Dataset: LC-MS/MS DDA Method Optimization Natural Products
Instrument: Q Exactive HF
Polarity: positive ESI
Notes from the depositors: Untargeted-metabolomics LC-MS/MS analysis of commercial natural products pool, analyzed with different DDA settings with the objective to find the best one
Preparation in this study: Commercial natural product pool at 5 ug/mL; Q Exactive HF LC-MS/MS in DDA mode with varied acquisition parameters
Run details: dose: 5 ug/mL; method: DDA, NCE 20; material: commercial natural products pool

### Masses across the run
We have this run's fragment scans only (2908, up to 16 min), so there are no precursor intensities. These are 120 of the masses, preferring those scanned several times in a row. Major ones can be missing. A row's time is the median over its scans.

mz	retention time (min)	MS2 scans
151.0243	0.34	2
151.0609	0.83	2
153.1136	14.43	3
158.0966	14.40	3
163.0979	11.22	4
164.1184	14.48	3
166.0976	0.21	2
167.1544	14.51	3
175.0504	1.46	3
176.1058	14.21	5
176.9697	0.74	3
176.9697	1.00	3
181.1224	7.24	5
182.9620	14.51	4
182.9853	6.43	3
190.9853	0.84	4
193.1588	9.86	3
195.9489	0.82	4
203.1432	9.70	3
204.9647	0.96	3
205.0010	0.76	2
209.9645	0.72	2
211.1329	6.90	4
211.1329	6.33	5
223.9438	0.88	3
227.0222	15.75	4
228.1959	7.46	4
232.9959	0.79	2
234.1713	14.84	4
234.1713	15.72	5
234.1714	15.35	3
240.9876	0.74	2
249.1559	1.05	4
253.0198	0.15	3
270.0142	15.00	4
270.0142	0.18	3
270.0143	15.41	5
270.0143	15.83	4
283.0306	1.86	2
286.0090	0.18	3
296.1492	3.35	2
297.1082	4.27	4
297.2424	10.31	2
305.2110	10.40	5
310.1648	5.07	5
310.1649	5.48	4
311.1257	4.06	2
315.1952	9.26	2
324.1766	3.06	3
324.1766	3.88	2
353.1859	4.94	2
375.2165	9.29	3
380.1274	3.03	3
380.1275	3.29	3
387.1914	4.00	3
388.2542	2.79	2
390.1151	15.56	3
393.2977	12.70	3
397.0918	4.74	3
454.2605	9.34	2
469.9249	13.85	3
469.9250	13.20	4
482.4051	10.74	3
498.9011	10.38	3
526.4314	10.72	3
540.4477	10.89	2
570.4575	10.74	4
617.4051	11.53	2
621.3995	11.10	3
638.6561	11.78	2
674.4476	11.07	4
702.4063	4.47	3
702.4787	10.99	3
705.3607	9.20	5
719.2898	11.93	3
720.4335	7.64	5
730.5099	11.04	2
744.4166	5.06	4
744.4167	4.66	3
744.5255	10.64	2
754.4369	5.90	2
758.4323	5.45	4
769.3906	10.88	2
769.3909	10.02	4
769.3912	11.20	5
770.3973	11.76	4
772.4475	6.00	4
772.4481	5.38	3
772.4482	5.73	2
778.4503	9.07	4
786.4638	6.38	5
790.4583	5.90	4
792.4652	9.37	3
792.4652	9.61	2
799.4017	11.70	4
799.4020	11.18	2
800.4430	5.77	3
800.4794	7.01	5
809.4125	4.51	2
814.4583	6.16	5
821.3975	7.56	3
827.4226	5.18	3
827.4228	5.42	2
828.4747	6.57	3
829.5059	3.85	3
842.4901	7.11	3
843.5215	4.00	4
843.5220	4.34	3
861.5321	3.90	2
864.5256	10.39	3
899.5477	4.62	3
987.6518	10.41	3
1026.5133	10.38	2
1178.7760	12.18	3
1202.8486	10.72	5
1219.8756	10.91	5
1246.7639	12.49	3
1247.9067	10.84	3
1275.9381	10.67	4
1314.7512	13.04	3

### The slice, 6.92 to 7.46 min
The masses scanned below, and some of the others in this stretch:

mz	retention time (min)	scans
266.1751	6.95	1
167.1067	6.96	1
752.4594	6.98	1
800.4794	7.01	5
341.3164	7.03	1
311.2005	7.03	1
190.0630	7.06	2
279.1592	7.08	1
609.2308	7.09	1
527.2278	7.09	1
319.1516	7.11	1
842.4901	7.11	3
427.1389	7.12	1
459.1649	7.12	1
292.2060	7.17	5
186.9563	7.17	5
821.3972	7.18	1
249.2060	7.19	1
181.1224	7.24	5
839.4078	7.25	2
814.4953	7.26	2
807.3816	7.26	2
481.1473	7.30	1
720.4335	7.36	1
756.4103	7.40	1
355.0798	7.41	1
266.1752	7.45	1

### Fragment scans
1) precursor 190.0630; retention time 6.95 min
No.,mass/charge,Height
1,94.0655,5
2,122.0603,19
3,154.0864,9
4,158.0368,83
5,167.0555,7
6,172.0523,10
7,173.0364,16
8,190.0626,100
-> The ion is C8H13ClNO2+. Confidence 0.98.
Assigned peaks: 94.0655: C6H8N+ (C2H5ClO2 lost); 122.0603: C7H8NO+; 154.0864: C8H12NO2+ (HCl lost); 158.0368: C7H9ClNO+ (CH4O lost); 172.0523: C8H11ClNO+ (H2O lost); 173.0364: C8H10ClO2+ (NH3 lost); 190.0626: C8H13ClNO2+ precursor

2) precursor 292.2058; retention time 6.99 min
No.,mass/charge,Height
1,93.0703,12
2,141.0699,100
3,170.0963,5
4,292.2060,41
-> [M+H]+ of Terbinafine (C21H25N); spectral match. CN(CC=CC#CC(C)(C)C)Cc1cccc2ccccc12.
Assigned peaks: 93.0703: C7H9+; 141.0699: C11H9+ (piece *Cc1cccc2ccccc12); 170.0963: C12H12N+ (piece *N(C)Cc1cccc2ccccc12); 292.2060: C21H26N+ precursor

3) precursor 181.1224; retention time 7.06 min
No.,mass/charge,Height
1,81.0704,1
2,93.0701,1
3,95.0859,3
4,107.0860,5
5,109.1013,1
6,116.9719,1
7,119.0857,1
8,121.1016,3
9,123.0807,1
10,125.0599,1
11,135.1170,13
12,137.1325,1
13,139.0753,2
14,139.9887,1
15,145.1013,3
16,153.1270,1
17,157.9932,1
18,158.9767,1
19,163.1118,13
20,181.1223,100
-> Putatively Dihydroactinidiolide (C11H16O2, [M+H]+): CC1(C)CCCC2(C)OC(=O)C=C12.
Assigned peaks: 81.0704: C6H9+; 93.0701: C7H9+ (C4H8O2 lost); 95.0859: C7H11+ (C4H6O2 lost); 107.0860: C8H11+ (C3H6O2 lost); 109.1013: C8H13+ (C3H4O2 lost); 119.0857: C9H11+ (C2H6O2 lost); 121.1016: C9H13+ (C2H4O2 lost); 123.0807: C8H11O+ (C3H6O lost); 125.0599: C7H9O2+ (C4H8 lost); 135.1170: C10H15+ (CH2O2 lost); 137.1325: C10H17+ (CO2 lost); 139.0753: C8H11O2+ (C3H6 lost); 145.1013: C11H13+ (2 H2O lost); 153.1270: C10H17O+ (CO lost); 163.1118: C11H15O+ (H2O lost); 181.1223: C11H17O2+ precursor

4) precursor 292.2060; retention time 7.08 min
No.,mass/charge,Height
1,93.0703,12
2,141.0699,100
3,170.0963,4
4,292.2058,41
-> [M+H]+ of Terbinafine (C21H25N); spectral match. C(C=CC#CC(C)(C)C)N(C)Cc1cccc2ccccc12.
Assigned peaks: 93.0703: C7H9+; 141.0699: C11H9+ (piece *Cc1cccc2ccccc12); 170.0963: C12H12N+ (piece *N(C)Cc1cccc2ccccc12); 292.2058: C21H26N+ precursor

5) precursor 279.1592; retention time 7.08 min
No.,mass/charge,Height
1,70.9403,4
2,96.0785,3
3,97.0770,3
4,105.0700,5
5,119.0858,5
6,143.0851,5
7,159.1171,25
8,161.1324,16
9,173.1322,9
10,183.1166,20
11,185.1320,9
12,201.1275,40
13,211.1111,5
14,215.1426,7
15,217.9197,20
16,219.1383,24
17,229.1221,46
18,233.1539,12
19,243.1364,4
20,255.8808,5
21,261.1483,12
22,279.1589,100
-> C16H23O4+; most likely C16H22O4 as [M+H]+. No structure assigned. Confidence 0.85. Likely class: Prenol lipids.
Assigned peaks: 105.0700: C8H9+; 119.0858: C9H11+; 143.0851: C11H11+; 159.1171: C12H15+; 161.1324: C12H17+; 173.1322: C13H17+; 183.1166: C14H15+; 185.1320: C14H17+ (C2H6O4 lost); 201.1275: C14H17O+ (C2H6O3 lost); 211.1111: C15H15O+; 215.1426: C15H19O+ (CH2O2 + H2O lost); 219.1383: C14H19O2+ (C2H4O2 lost); 229.1221: C15H17O2+; 233.1539: C15H21O2+ (CH2O2 lost); 261.1483: C16H21O3+ (H2O lost); 279.1589: C16H23O4+ precursor

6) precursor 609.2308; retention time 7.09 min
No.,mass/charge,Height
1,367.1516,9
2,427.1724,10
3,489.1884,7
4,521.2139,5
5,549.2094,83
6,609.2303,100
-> [M+Na]+ of C31H38O11; best candidate, uncertain: Baccatin III, CC(=O)OC1C(=O)C2(C)C(O)CC3OCC3(OC(C)=O)C2C(OC(=O)c2ccccc2)C2(O)CC(O)C(C)=C1C2(C)C. Confidence 0.60. Likely class: Prenol lipids.
Structure candidates for C31H38O11 [M+Na]+, most likely first: Baccatin III, CC(=O)OC1C(=O)C2(C)C(O)CC3OCC3(OC(C)=O)C2C(OC(=O)c2ccccc2)C2(O)CC(O)C(C)=C1C2(C)C: 0.60; CC(=O)OC1CC2(O)C(OC(=O)c3ccccc3)C3C4(OC(C)=O)COC4CC(O)C3(C)C(=O)C(O)C(=C1C)C2(C)C: 0.12; CC(=O)OC12COC1CC(O)C1(C)C(=O)C(O)C3=C(C)C(O)CC(OC(C)=O)(C(OC(=O)c4ccccc4)C21)C3(C)C: 0.07; something else: 0.21
Assigned peaks: 367.1516: C20H24NaO5+; 427.1724: C22H28NaO7+; 489.1884: C27H30NaO7+; 521.2139: C28H34NaO8+ (C3H4O3 lost); 549.2094: C29H34NaO9+ (C2H4O2 lost); 609.2303: C31H38NaO11+ precursor

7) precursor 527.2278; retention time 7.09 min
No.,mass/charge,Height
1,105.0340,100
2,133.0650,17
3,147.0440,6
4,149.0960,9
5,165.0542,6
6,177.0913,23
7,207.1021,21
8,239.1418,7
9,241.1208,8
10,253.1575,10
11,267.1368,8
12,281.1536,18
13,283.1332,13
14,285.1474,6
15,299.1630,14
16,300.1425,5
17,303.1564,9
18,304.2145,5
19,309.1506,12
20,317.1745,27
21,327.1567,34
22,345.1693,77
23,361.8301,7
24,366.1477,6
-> [M+H-H2O]+ of C29H36O10, probably 10-Deacetylbaccatin III, CC(=O)OC12COC1CC(O)C1(C)C(=O)C(O)C3=C(C)C(O)CC(O)(C(OC(=O)c4ccccc4)C21)C3(C)C. Confidence 0.81. Likely class: Prenol lipids.
Structure candidates, most likely first: 10-Deacetylbaccatin III, CC(=O)OC12COC1CC(O)C1(C)C(=O)C(O)C3=C(C)C(O)CC(O)(C(OC(=O)c4ccccc4)C21)C3(C)C as [M+H-H2O]+: 0.81; CC(=O)OC12COC1CC(O)C1(C)C(=O)C(O)C3=C(C)C=CC(O)(C(OC(=O)c4ccccc4)C21)C3(C)C as [M+H]+: 0.07; CC(=O)OC12COC1CC(O)C1(C)C(=O)CC3=C(C)C(=O)CC(O)(C(OC(=O)c4ccccc4)C21)C3(C)C as [M+H]+: 0.04; something else: 0.08
Assigned peaks: 105.0340: C7H5O+ benzoyl; 133.0650: C9H9O+; 147.0440: C9H7O2+; 149.0960: C10H13O+; 165.0542: C9H9O3+; 177.0913: C11H13O2+; 207.1021: C12H15O3+; 281.1536: C19H21O2+; 283.1332: C18H19O3+; 317.1745: C19H25O4+; 345.1693: C20H25O5+

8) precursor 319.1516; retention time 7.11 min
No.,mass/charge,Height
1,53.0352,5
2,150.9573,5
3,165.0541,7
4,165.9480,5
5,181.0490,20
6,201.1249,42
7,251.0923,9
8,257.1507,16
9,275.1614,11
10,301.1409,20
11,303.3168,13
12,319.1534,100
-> C16H24NaO5+; most likely C16H24O5 as [M+Na]+. No structure assigned. Confidence 0.97.
Assigned peaks: 165.0541: C9H9O3+; 181.0490: C9H9O4+; 201.1249: C12H18NaO+; 257.1507: C15H22NaO2+ (CH2O3 lost); 275.1614: C15H24NaO3+ (CO2 lost); 301.1409: C16H22NaO4+ (H2O lost); 319.1534: C16H24NaO5+ precursor

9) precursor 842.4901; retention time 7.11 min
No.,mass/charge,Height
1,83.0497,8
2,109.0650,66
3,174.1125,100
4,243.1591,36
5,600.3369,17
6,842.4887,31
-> C43H72NO15+; most likely C43H71NO15 as [M+H]+. No structure assigned. Confidence 0.98.
Structure candidates for C43H71NO15 [M+H]+, most likely first: COC1C(OC(C)=O)CC(=O)OC(C)CC=CC=CC(O)C(C)CC(CC=O)C1OC1OC(C)C(OC2CC(C)(O)C(OC(=O)CCC(C)C)C(C)O2)C(N(C)C)C1O: 0.07; CCCCCC(=O)OC1C(C)OC(OC2C(C)OC(OC3C(CC=O)CC(C)C(O)C=CC=CCC(C)OC(=O)CC(OC(C)=O)C3OC)C(O)C2N(C)C)CC1(C)O: 0.04; something else: 0.89
Assigned peaks: 83.0497: C5H7O+; 109.0650: C7H9O+; 174.1125: C8H16NO3+; 243.1591: C13H23O4+; 600.3369: C30H50NO11+; 842.4887: C43H72NO15+ precursor

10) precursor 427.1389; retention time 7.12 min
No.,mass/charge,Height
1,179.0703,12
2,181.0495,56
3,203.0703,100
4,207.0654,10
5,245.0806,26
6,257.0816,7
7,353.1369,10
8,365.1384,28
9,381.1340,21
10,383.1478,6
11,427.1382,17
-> The ion is C23H23O8+. Confidence 1.00.
Assigned peaks: 179.0703: C10H11O3+; 181.0495: C9H9O4+; 203.0703: C12H11O3+; 207.0654: C11H11O4+; 245.0806: C14H13O4+; 257.0816: C15H13O4+; 365.1384: C22H21O5+ (CH2O3 lost); 381.1340: C22H21O6+ (CH2O2 lost); 427.1382: C23H23O8+ precursor

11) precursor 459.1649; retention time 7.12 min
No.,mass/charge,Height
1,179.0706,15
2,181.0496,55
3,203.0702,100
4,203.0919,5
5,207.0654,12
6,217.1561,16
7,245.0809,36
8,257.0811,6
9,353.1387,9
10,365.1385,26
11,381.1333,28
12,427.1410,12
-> Ion formula probably C24H27O9+. Confidence 0.86.
Assigned peaks: 179.0706: C10H11O3+; 181.0496: C9H9O4+; 203.0702: C12H11O3+; 203.0919: C9H15O5+; 207.0654: C11H11O4+; 245.0809: C14H13O4+; 257.0811: C15H13O4+; 353.1387: C21H21O5+; 365.1385: C22H21O5+ (C2H6O4 lost); 381.1333: C22H21O6+ (C2H6O3 lost)

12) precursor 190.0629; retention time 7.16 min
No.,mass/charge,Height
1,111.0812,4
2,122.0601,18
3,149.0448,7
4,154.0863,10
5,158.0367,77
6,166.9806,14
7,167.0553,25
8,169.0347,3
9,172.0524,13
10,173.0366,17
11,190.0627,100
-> The ion is C8H13ClNO2+. Confidence 0.98.
Assigned peaks: 111.0812: C7H11O+ (CH2ClNO lost); 122.0601: C7H8NO+; 154.0863: C8H12NO2+ (HCl lost); 158.0367: C7H9ClNO+ (CH4O lost); 172.0524: C8H11ClNO+ (H2O lost); 173.0366: C8H10ClO2+ (NH3 lost); 190.0627: C8H13ClNO2+ precursor

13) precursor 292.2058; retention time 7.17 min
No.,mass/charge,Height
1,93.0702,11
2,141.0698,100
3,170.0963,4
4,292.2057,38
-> Neutral formula C21H25N ([M+H]+); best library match Terbinafine, SMILES CN(CC=CC#CC(C)(C)C)Cc1cccc2ccccc12. Class: Naphthalenes.
Assigned peaks: 93.0702: C7H9+; 141.0698: C11H9+ (piece *Cc1cccc2ccccc12); 170.0963: C12H12N+ (piece *N(C)Cc1cccc2ccccc12); 292.2057: C21H26N+ precursor

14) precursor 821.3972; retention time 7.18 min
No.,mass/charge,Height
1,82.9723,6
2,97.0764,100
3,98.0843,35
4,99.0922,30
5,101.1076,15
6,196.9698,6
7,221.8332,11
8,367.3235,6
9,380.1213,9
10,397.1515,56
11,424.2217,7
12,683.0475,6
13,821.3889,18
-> C43H57N4O12+; most likely C43H56N4O12 as [M+H]+. No structure assigned. Confidence 0.93.
Assigned peaks: 97.0764: C5H9N2+; 99.0922: C5H11N2+; 101.1076: C5H13N2+; 397.1515: C20H21N4O5+; 821.3889: C43H57N4O12+ precursor

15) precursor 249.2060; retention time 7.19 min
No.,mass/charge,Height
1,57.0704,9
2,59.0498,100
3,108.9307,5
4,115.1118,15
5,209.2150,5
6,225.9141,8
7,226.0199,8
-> C13H29O4+; most likely C13H28O4 as [M+H]+. No structure assigned. Confidence 0.97.
Structure candidates for C13H28O4 [M+H]+, most likely first: Tri(propylene glycol) butyl ether, CCCCOCC(C)OCC(C)OCC(C)O: 0.11; 2-[2-(2-butoxypropoxy)propoxy]propan-1-ol, CCCCOC(C)COC(C)COC(C)CO: 0.04; 3-[3-(3-butoxypropoxy)propoxy]propan-1-ol, CCCCOCCCOCCCOCCCO: 0.03; something else: 0.82
Assigned peaks: 57.0704: C4H9+; 59.0498: C3H7O+; 115.1118: C7H15O+

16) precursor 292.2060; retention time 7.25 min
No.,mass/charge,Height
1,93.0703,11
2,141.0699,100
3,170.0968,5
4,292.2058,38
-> C21H25N, seen as [M+H]+. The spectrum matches Terbinafine, CN(CC=CC#CC(C)(C)C)Cc1cccc2ccccc12 (MSI level 2).
Assigned peaks: 93.0703: C7H9+; 141.0699: C11H9+ (piece *Cc1cccc2ccccc12); 170.0968: C12H12N+ (piece *N(C)Cc1cccc2ccccc12); 292.2058: C21H26N+ precursor

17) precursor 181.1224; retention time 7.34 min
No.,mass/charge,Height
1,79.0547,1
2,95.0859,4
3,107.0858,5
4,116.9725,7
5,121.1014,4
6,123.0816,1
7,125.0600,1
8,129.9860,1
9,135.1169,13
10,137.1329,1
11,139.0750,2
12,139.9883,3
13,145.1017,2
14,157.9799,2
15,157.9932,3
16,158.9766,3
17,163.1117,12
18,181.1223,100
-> [M+H]+ of C11H16O2, probably Dihydroactinidiolide, CC1(C)CCCC2(C)OC(=O)C=C12. Confidence 0.83. Likely class: Benzofurans.
Structure candidates for C11H16O2 [M+H]+, most likely first: Dihydroactinidiolide, CC1(C)CCCC2(C)OC(=O)C=C12: 0.83; something else: 0.17
Assigned peaks: 79.0547: C6H7+; 95.0859: C7H11+ (C4H6O2 lost); 107.0858: C8H11+ (C3H6O2 lost); 121.1014: C9H13+ (C2H4O2 lost); 125.0600: C7H9O2+ (C4H8 lost); 135.1169: C10H15+ (CH2O2 lost); 137.1329: C10H17+ (CO2 lost); 139.0750: C8H11O2+ (C3H6 lost); 145.1017: C11H13+ (2 H2O lost); 163.1117: C11H15O+ (H2O lost); 181.1223: C11H17O2+ precursor

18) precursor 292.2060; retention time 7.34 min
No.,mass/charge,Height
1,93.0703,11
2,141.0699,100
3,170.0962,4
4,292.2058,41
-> Level 2: Terbinafine | C21H25N | [M+H]+ | c1ccc2ccccc2c1CN(C)CC=CC#CC(C)(C)C.
Assigned peaks: 93.0703: C7H9+; 141.0699: C11H9+ (piece *Cc1cccc2ccccc12); 170.0962: C12H12N+ (piece *N(C)Cc1cccc2ccccc12); 292.2058: C21H26N+ precursor

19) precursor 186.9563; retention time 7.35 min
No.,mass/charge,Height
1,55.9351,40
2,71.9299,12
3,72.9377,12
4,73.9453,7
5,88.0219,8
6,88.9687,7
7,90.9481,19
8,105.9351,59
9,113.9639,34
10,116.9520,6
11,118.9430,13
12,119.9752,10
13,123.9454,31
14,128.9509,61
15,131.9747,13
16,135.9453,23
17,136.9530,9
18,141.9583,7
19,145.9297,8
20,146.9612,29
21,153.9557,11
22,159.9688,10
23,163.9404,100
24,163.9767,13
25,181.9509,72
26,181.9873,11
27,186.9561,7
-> Likely inorganic or metal-containing ion. Confidence 0.80.

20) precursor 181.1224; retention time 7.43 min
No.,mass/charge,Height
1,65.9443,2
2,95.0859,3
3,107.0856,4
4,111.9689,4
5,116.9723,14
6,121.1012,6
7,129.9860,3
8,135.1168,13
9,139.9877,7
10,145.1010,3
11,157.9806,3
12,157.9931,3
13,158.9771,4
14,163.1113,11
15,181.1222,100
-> [M+H]+ of C11H16O2, probably Dihydroactinidiolide, CC1(C)CCCC2(C)OC(=O)C=C12. Confidence 0.83. Likely class: Benzofurans.
Structure candidates for C11H16O2 [M+H]+, most likely first: Dihydroactinidiolide, CC1(C)CCCC2(C)OC(=O)C=C12: 0.83; something else: 0.17
Assigned peaks: 95.0859: C7H11+ (C4H6O2 lost); 107.0856: C8H11+ (C3H6O2 lost); 121.1012: C9H13+ (C2H4O2 lost); 135.1168: C10H15+ (CH2O2 lost); 145.1010: C11H13+ (2 H2O lost); 163.1113: C11H15O+ (H2O lost); 181.1222: C11H17O2+ precursor

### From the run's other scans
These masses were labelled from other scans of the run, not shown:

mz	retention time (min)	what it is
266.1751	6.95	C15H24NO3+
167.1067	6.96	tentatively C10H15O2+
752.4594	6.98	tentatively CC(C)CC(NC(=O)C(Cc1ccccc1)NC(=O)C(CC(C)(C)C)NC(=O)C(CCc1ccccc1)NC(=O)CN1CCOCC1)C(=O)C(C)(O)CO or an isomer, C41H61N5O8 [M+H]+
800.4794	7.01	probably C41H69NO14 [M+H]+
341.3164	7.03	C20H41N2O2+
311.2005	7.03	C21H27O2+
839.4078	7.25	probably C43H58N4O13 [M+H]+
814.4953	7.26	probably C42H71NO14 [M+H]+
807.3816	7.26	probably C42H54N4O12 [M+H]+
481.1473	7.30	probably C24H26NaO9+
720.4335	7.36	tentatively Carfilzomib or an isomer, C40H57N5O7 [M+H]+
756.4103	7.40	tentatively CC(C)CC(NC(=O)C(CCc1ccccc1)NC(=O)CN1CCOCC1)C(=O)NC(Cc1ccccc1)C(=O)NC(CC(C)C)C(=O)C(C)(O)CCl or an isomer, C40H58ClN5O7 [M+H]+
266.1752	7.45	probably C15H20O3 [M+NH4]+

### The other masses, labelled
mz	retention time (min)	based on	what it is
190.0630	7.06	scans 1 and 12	C8H13ClNO2+
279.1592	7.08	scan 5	probably C16H22O4 [M+H]+
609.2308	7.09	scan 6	tentatively Baccatin III, C31H38O11 [M+Na]+
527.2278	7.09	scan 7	likely 10-Deacetylbaccatin III, C29H36O10 [M+H-H2O]+
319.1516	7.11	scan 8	probably C16H24O5 [M+Na]+
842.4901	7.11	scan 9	probably C43H71NO15 [M+H]+
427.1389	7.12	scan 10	C23H23O8+
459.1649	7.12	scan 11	tentatively C24H27O9+
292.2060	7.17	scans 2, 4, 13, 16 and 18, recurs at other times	putatively Terbinafine, C21H25N [M+H]+ (perhaps background, or a peak's tail)
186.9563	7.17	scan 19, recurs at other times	probably an inorganic or metal-containing ion (perhaps background, or a peak's tail)
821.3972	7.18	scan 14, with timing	probably [M+H-H2O]+ of the molecule that gives 839.4078 (C43H58N4O13)
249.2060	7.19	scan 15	probably C13H28O4 [M+H]+
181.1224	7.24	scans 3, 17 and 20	putatively Dihydroactinidiolide, C11H16O2 [M+H]+
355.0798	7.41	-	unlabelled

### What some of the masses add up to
- At 7.25 min, 2 masses probably come from one molecule, C43H58N4O13: 839.4078 [M+H]+ and 821.3972 [M+H-H2O]+.